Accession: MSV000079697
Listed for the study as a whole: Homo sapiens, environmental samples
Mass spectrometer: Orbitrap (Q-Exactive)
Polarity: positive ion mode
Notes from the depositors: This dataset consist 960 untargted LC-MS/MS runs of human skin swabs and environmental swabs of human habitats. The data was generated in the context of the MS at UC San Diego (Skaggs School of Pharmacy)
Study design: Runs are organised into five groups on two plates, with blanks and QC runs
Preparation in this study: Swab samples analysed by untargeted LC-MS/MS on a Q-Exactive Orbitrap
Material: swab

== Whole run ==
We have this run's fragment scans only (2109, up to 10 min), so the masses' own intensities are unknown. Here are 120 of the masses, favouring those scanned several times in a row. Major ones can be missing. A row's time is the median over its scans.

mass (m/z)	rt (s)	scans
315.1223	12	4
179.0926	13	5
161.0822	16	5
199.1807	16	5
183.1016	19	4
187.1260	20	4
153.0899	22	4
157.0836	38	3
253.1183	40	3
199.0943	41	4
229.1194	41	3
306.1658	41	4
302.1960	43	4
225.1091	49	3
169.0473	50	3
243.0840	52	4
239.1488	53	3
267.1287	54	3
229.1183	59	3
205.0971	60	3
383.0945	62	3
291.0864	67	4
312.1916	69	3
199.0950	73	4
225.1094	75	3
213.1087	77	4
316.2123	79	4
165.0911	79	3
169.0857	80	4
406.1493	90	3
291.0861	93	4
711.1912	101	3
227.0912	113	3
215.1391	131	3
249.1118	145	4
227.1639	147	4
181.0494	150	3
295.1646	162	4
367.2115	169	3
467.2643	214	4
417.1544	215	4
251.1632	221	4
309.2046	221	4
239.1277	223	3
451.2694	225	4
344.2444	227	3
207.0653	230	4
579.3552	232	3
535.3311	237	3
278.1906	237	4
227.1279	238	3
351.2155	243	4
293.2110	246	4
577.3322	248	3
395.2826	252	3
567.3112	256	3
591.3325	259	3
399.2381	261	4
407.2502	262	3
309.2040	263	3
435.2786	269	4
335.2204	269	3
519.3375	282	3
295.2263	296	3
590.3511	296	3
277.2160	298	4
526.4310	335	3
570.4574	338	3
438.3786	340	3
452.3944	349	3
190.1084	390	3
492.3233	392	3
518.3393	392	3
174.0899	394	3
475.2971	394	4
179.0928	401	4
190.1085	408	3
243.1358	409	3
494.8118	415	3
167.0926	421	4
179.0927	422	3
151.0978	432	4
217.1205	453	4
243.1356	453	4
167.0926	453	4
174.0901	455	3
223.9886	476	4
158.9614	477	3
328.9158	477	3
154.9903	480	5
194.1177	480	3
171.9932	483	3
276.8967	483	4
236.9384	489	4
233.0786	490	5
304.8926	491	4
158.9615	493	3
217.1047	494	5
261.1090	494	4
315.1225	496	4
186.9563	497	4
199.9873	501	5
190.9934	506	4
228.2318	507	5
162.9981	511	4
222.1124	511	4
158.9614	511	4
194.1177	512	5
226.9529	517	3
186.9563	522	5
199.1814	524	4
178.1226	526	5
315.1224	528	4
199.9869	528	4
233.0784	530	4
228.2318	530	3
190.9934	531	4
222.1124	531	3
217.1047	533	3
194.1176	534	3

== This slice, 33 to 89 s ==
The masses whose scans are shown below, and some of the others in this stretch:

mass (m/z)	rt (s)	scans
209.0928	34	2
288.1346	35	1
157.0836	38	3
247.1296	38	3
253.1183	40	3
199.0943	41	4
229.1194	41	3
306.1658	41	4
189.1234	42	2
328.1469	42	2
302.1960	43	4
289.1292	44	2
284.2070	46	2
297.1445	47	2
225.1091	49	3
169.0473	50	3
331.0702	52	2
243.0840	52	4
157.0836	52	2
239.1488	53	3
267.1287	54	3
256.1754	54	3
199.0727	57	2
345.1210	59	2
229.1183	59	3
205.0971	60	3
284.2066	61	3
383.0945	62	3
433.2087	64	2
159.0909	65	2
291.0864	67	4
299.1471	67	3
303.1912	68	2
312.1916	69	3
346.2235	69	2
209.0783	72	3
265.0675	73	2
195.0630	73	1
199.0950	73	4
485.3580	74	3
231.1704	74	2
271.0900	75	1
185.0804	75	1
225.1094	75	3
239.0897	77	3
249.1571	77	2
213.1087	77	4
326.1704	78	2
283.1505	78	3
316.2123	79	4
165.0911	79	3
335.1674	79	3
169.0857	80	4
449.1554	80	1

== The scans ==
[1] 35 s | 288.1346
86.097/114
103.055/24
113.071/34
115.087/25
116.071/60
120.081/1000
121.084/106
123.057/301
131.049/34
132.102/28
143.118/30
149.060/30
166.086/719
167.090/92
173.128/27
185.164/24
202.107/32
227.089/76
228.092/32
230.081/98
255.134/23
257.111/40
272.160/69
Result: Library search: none. Formula: undetermined. By mass alone: 120.081 C8H10N+, 116.071 C5H10NO2+, 86.097 C5H12N+.

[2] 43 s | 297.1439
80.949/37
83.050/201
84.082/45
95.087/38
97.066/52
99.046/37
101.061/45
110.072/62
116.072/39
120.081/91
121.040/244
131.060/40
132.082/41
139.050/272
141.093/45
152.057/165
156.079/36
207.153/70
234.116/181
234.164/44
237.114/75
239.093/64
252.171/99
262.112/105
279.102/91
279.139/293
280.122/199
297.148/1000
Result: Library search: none. Formula: undetermined. By mass alone: 139.050 C6H7N2O2+, 120.081 C8H10N+, 83.050 C5H7O+.

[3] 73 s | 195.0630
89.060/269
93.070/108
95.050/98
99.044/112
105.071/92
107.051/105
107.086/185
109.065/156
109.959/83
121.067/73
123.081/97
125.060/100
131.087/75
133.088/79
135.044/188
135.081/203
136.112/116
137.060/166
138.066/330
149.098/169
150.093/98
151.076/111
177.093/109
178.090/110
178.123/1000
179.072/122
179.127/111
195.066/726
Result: Tentative composition C10H11O4+.

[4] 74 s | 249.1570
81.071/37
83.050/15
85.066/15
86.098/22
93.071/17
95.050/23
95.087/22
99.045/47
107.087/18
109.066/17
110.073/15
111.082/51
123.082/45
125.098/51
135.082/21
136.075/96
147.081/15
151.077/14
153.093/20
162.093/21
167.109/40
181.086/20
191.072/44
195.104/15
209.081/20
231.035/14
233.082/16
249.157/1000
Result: Composition C12H22N2NaO2+; not identified further. A better scan would help confirm this.

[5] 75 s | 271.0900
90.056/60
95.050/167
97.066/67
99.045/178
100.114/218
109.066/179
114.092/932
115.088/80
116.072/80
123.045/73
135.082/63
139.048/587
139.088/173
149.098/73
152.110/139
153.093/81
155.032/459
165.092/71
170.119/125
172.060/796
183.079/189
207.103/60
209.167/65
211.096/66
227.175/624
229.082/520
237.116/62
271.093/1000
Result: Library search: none. Formula: undetermined. Precursor loses C5H8O4 to 139.048. By mass alone: 114.092 C6H12NO+.

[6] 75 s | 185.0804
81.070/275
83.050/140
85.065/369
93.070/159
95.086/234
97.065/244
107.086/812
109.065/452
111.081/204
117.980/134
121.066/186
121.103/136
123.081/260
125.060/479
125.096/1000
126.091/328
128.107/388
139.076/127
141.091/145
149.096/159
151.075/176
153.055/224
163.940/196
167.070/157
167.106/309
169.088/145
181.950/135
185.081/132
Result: C9H13O4+; most likely C9H12O4 as [M+H]+. No structure assigned. Confidence 0.75.
Assigned peaks:
- m/z 81.070 C6H9+
- m/z 83.050 C5H7O+
- m/z 85.065 C5H9O+
- m/z 93.070 C7H9+ (C2H4O4 lost)
- m/z 95.086 C7H11+ (C2H2O4 lost)
- m/z 97.065 C6H9O+ (C3H4O3 lost)
- m/z 107.086 C8H11+ (CH2O4 lost)
- m/z 109.065 C7H9O+ (C2H4O3 lost)
- m/z 111.081 C7H11O+ (C2H2O3 lost)
- m/z 125.060 C7H9O2+ (C2H4O2 lost)
- m/z 139.076 C8H11O2+ (CH2O2 lost)
- m/z 141.091 C8H13O2+ (CO2 lost)
- m/z 153.055 C8H9O3+ (CH4O lost)
- m/z 167.070 C9H11O3+ (H2O lost)
- m/z 185.081 C9H13O4+ precursor

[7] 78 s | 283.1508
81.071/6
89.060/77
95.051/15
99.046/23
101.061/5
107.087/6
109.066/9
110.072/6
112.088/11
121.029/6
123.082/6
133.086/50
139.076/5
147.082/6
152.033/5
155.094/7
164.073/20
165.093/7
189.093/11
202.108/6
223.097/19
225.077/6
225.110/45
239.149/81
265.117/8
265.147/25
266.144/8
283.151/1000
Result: Tentative composition C13H24NaO5+. A better scan would help confirm this.

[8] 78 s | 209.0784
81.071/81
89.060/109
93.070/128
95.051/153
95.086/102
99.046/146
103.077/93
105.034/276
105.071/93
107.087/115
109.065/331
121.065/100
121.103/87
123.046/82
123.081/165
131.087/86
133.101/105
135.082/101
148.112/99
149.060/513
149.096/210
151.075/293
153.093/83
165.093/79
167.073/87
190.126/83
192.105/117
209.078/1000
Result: Tentative composition C9H14NaO4+. A better scan would help confirm this.

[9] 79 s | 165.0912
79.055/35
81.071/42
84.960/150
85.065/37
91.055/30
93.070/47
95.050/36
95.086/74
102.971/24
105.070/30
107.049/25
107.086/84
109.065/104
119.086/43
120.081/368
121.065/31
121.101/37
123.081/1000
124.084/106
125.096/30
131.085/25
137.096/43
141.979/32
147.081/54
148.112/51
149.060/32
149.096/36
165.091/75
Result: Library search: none. Formula: undetermined. By mass alone: 120.081 C8H10N+, 109.065 C7H9O+, 107.086 C8H11+, 95.086 C7H11+.

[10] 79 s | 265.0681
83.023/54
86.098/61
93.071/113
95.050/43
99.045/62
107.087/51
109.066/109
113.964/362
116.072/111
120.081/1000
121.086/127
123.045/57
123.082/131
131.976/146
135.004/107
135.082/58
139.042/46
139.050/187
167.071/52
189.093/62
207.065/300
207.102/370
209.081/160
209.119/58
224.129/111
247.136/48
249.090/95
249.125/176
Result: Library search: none. Formula: undetermined. By mass alone: 139.050 C6H7N2O2+, 123.045 C7H7O2+.

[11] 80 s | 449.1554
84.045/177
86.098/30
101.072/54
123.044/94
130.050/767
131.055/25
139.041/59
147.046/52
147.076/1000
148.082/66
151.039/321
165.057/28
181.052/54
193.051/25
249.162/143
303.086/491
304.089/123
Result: C21H25N2O9+; most likely C21H24N2O9 as [M+H]+. No structure assigned. Confidence 0.88.
Structure candidates for C21H24N2O9 [M+H]+, most likely first:
- NC(=O)CCC(NCc1c(O)cc(O)c2c1OC(c1ccc(O)c(O)c1)C(O)C2)C(=O)O (in silico), p=0.15
- none of these, p=0.85
Assigned peaks:
- m/z 84.045 C4H6NO+
- m/z 123.044 C7H7O2+
- m/z 130.050 C5H8NO3+
- m/z 147.076 C5H11N2O3+
- m/z 151.039 C8H7O3+
- m/z 303.086 C16H15O6+

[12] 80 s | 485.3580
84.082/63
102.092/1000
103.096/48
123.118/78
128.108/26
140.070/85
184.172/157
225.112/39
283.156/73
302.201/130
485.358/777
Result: C26H49N2O6+; most likely C26H48N2O6 as [M+H]+. No structure assigned. A better scan would help confirm this. Confidence 0.92.
Structure candidates for C26H48N2O6 [M+H]+, most likely first:
- CC1(C)CC(OC(=O)CCC(=O)OC2CC(C)(C)N(CCO)C(C)(C)C2)CC(C)(C)N1CCO, p=0.44
- CCON1C(C)(C)CC(OC(=O)CCC(=O)OC2CC(C)(C)N(OCC)C(C)(C)C2)CC1(C)C, p=0.05
- none of these, p=0.51
Assigned peaks:
- m/z 102.092 C5H12NO+
- m/z 140.070 C7H10NO2+
- m/z 485.358 C26H49N2O6+ precursor

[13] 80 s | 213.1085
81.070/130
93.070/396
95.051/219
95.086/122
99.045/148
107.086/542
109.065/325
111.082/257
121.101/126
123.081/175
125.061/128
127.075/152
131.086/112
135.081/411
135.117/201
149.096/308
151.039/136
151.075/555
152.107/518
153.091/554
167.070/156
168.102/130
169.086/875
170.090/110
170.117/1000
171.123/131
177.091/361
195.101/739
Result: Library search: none. Formula: undetermined.

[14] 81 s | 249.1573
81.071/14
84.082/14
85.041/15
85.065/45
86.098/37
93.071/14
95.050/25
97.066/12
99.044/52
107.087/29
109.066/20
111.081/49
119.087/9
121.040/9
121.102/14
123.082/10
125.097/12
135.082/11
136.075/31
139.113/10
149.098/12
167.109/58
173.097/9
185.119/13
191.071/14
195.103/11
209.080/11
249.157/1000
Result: Tentative composition C12H22N2NaO2+. Another ion of the same compound would help confirm this.

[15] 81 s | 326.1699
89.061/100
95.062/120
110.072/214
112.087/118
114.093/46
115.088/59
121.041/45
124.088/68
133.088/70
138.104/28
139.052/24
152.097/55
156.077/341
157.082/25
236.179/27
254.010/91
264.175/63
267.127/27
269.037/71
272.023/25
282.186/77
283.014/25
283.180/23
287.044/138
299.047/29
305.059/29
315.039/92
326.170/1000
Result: Tentative composition C15H24N3O5+. A better scan would help confirm this.

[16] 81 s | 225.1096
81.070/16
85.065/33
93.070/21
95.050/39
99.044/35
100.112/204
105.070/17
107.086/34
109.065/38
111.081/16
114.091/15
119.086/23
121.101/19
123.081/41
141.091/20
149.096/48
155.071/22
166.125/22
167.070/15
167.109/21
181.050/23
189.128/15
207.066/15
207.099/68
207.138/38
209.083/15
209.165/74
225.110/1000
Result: Tentative composition C10H18NaO4+. Confidence 0.74.
Assigned peaks:
- m/z 81.070 C6H9+
- m/z 85.065 C5H9O+
- m/z 93.070 C7H9+
- m/z 95.050 C6H7O+
- m/z 99.044 C5H7O2+
- m/z 105.070 C8H9+
- m/z 107.086 C8H11+
- m/z 109.065 C7H9O+
- m/z 111.081 C7H11O+
- m/z 119.086 C9H11+
- m/z 121.101 C9H13+
- m/z 141.091 C8H13O2+ (C2H5NaO2 lost)
- m/z 149.096 C10H13O+
- m/z 155.071 C8H11O3+
- m/z 207.099 C10H16NaO3+ (H2O lost)
- m/z 225.110 C10H18NaO4+ precursor

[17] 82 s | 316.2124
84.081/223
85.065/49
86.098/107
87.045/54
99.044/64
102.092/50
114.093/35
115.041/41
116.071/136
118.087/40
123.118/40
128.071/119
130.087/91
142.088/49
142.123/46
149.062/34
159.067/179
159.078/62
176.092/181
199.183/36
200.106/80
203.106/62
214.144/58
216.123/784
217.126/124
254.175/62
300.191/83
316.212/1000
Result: C16H30NO5+; most likely C16H29NO5 as [M+H]+. No structure assigned. Confidence 0.75.
Structure candidates for C16H29NO5 [M+H]+, most likely first:
- COC(=O)CCC(=O)OCCN1C(C)(C)CC(O)CC1(C)C, p=0.38
- C=C(CC(=O)OC)OOCCN1C(C)(C)CC(O)CC1(C)C, p=0.18
- none of these, p=0.44
Assigned peaks:
- m/z 84.081 C5H10N+
- m/z 85.065 C5H9O+
- m/z 87.045 C4H7O2+
- m/z 99.044 C5H7O2+
- m/z 102.092 C5H12NO+
- m/z 116.071 C5H10NO2+
- m/z 118.087 C5H12NO2+
- m/z 128.071 C6H10NO2+
- m/z 130.087 C6H12NO2+
- m/z 142.123 C8H16NO+
- m/z 159.067 C10H9NO+•
- m/z 176.092 C7H14NO4+
- m/z 203.106 C13H15O2+
- m/z 214.144 C11H20NO3+
- m/z 216.123 C10H18NO4+
- m/z 254.175 C14H24NO3+ (C2H6O2 lost)
- m/z 316.212 C16H30NO5+ precursor

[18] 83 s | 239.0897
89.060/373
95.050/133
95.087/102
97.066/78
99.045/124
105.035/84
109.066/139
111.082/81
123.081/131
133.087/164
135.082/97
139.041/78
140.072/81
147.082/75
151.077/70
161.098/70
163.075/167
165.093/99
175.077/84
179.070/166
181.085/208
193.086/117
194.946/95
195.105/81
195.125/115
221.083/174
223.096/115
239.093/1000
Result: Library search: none. Formula: undetermined. Precursor loses CH2O2 to 193.086, C2H4O2 to 179.070. By mass alone: 99.045 C5H7O2+, 95.050 C6H7O+, 89.060 C4H9O2+.

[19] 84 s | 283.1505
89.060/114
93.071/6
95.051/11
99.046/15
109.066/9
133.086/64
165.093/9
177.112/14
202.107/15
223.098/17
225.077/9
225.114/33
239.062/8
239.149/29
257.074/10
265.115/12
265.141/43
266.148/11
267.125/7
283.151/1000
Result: Tentative composition C13H24NaO5+. A better scan would help confirm this. Confidence 0.77.
Assigned peaks:
- m/z 89.060 C4H9O2+
- m/z 133.086 C6H13O3+
- m/z 177.112 C8H17O4+
- m/z 265.141 C13H22NaO4+ (H2O lost)
- m/z 283.151 C13H24NaO5+ precursor

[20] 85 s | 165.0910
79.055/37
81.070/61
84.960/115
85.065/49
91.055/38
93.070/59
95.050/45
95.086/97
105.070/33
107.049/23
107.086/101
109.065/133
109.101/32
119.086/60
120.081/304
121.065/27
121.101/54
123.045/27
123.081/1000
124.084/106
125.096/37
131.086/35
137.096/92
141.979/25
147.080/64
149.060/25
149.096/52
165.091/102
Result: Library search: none. Formula: undetermined. By mass alone: 121.101 C9H13+, 120.081 C8H10N+, 119.086 C9H11+, 109.065 C7H9O+, 107.086 C8H11+, 95.086 C7H11+, 93.070 C7H9+, 81.070 C6H9+.

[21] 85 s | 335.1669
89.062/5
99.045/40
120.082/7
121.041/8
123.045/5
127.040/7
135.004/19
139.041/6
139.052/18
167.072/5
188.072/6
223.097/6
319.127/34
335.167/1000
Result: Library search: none. Formula: undetermined. By mass alone: 123.045 C7H7O2+, 99.045 C5H7O2+.

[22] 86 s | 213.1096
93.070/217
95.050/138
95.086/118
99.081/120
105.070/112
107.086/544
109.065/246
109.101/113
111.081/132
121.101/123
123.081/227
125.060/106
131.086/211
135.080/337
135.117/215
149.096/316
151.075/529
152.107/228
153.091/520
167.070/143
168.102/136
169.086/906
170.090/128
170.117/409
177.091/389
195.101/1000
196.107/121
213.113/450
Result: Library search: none. Formula: undetermined. By mass alone: 99.081 C6H11O+.

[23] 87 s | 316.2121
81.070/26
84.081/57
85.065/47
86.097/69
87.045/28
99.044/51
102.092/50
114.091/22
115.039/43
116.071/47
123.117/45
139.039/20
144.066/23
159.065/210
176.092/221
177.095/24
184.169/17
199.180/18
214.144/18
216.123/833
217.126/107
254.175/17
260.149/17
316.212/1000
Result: Tentatively COC(=O)CCC(=O)OCCN1C(C)(C)CC(O)CC1(C)C (C16H29NO5, [M+H]+). Confidence 0.63.
Structure candidates for C16H29NO5 [M+H]+, most likely first:
- COC(=O)CCC(=O)OCCN1C(C)(C)CC(O)CC1(C)C, p=0.63
- C=C(CC(=O)OC)OOCCN1C(C)(C)CC(O)CC1(C)C, p=0.06
- COC(=O)CCC(=O)OCCN1C(C)(C)CCC(O)C1(C)C, p=0.03
- none of these, p=0.28
Assigned peaks:
- m/z 84.081 C5H10N+
- m/z 85.065 C5H9O+
- m/z 86.097 C5H12N+
- m/z 99.044 C5H7O2+
- m/z 102.092 C5H12NO+
- m/z 115.039 C5H7O3+
- m/z 116.071 C5H10NO2+
- m/z 123.117 C9H15+
- m/z 159.065 C7H11O4+
- m/z 176.092 C7H14NO4+
- m/z 216.123 C10H18NO4+
- m/z 316.212 C16H30NO5+ precursor

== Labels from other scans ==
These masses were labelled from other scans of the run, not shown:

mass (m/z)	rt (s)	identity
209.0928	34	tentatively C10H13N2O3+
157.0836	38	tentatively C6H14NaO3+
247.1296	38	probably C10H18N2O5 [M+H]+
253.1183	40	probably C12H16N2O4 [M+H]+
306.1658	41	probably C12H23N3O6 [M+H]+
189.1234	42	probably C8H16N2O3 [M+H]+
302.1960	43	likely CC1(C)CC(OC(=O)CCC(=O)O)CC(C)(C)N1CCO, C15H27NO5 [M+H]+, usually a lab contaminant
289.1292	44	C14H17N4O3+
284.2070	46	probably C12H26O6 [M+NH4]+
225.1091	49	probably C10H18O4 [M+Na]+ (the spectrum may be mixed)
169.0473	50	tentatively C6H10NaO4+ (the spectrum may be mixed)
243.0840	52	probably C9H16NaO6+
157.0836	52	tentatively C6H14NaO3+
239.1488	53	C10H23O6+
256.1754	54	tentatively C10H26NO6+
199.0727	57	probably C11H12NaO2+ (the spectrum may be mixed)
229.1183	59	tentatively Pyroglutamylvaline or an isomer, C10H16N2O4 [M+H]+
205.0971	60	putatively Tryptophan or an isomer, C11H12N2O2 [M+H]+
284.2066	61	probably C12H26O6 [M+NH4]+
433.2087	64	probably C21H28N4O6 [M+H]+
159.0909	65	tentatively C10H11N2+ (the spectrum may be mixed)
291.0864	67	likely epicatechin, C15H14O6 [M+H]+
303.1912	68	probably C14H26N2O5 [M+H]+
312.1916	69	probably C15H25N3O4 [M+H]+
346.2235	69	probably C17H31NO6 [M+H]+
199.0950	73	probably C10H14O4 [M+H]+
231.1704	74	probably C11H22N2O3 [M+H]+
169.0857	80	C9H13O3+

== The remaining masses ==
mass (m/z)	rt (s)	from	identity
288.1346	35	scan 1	unknown
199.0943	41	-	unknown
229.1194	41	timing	probably [M+H-H2O]+ of the molecule that gives 247.1296 (C10H18N2O5)
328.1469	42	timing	probably [M+Na]+ of the molecule that gives 306.1658 (C12H23N3O6)
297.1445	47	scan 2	unknown
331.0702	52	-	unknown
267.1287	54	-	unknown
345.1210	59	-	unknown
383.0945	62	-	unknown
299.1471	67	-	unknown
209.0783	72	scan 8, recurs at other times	tentatively C9H14NaO4+ (perhaps background, or a peak's tail)
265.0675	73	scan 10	unknown
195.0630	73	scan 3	tentatively C10H11O4+
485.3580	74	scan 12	probably C26H48N2O6 [M+H]+
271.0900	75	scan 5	unknown
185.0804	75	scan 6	probably C9H12O4 [M+H]+
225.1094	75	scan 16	tentatively C10H18NaO4+
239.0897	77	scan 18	unknown
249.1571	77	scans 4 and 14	probably C12H22N2NaO2+
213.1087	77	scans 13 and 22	unknown
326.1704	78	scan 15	tentatively C15H24N3O5+
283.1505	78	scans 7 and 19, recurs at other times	tentatively C13H24NaO5+ (perhaps background, or a peak's tail)
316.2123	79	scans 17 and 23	tentatively COC(=O)CCC(=O)OCCN1C(C)(C)CC(O)CC1(C)C, C16H29NO5 [M+H]+, usually a lab contaminant
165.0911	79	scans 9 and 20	unknown
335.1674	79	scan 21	unknown
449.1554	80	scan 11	probably C21H24N2O9 [M+H]+

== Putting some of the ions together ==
- At 38 s, 2 masses probably come from one molecule, C10H18N2O5: 247.1296 [M+H]+ and 229.1194 [M+H-H2O]+.
- At 41 s, 2 masses probably come from one molecule, C12H23N3O6: 306.1658 [M+H]+ and 328.1469 [M+Na]+.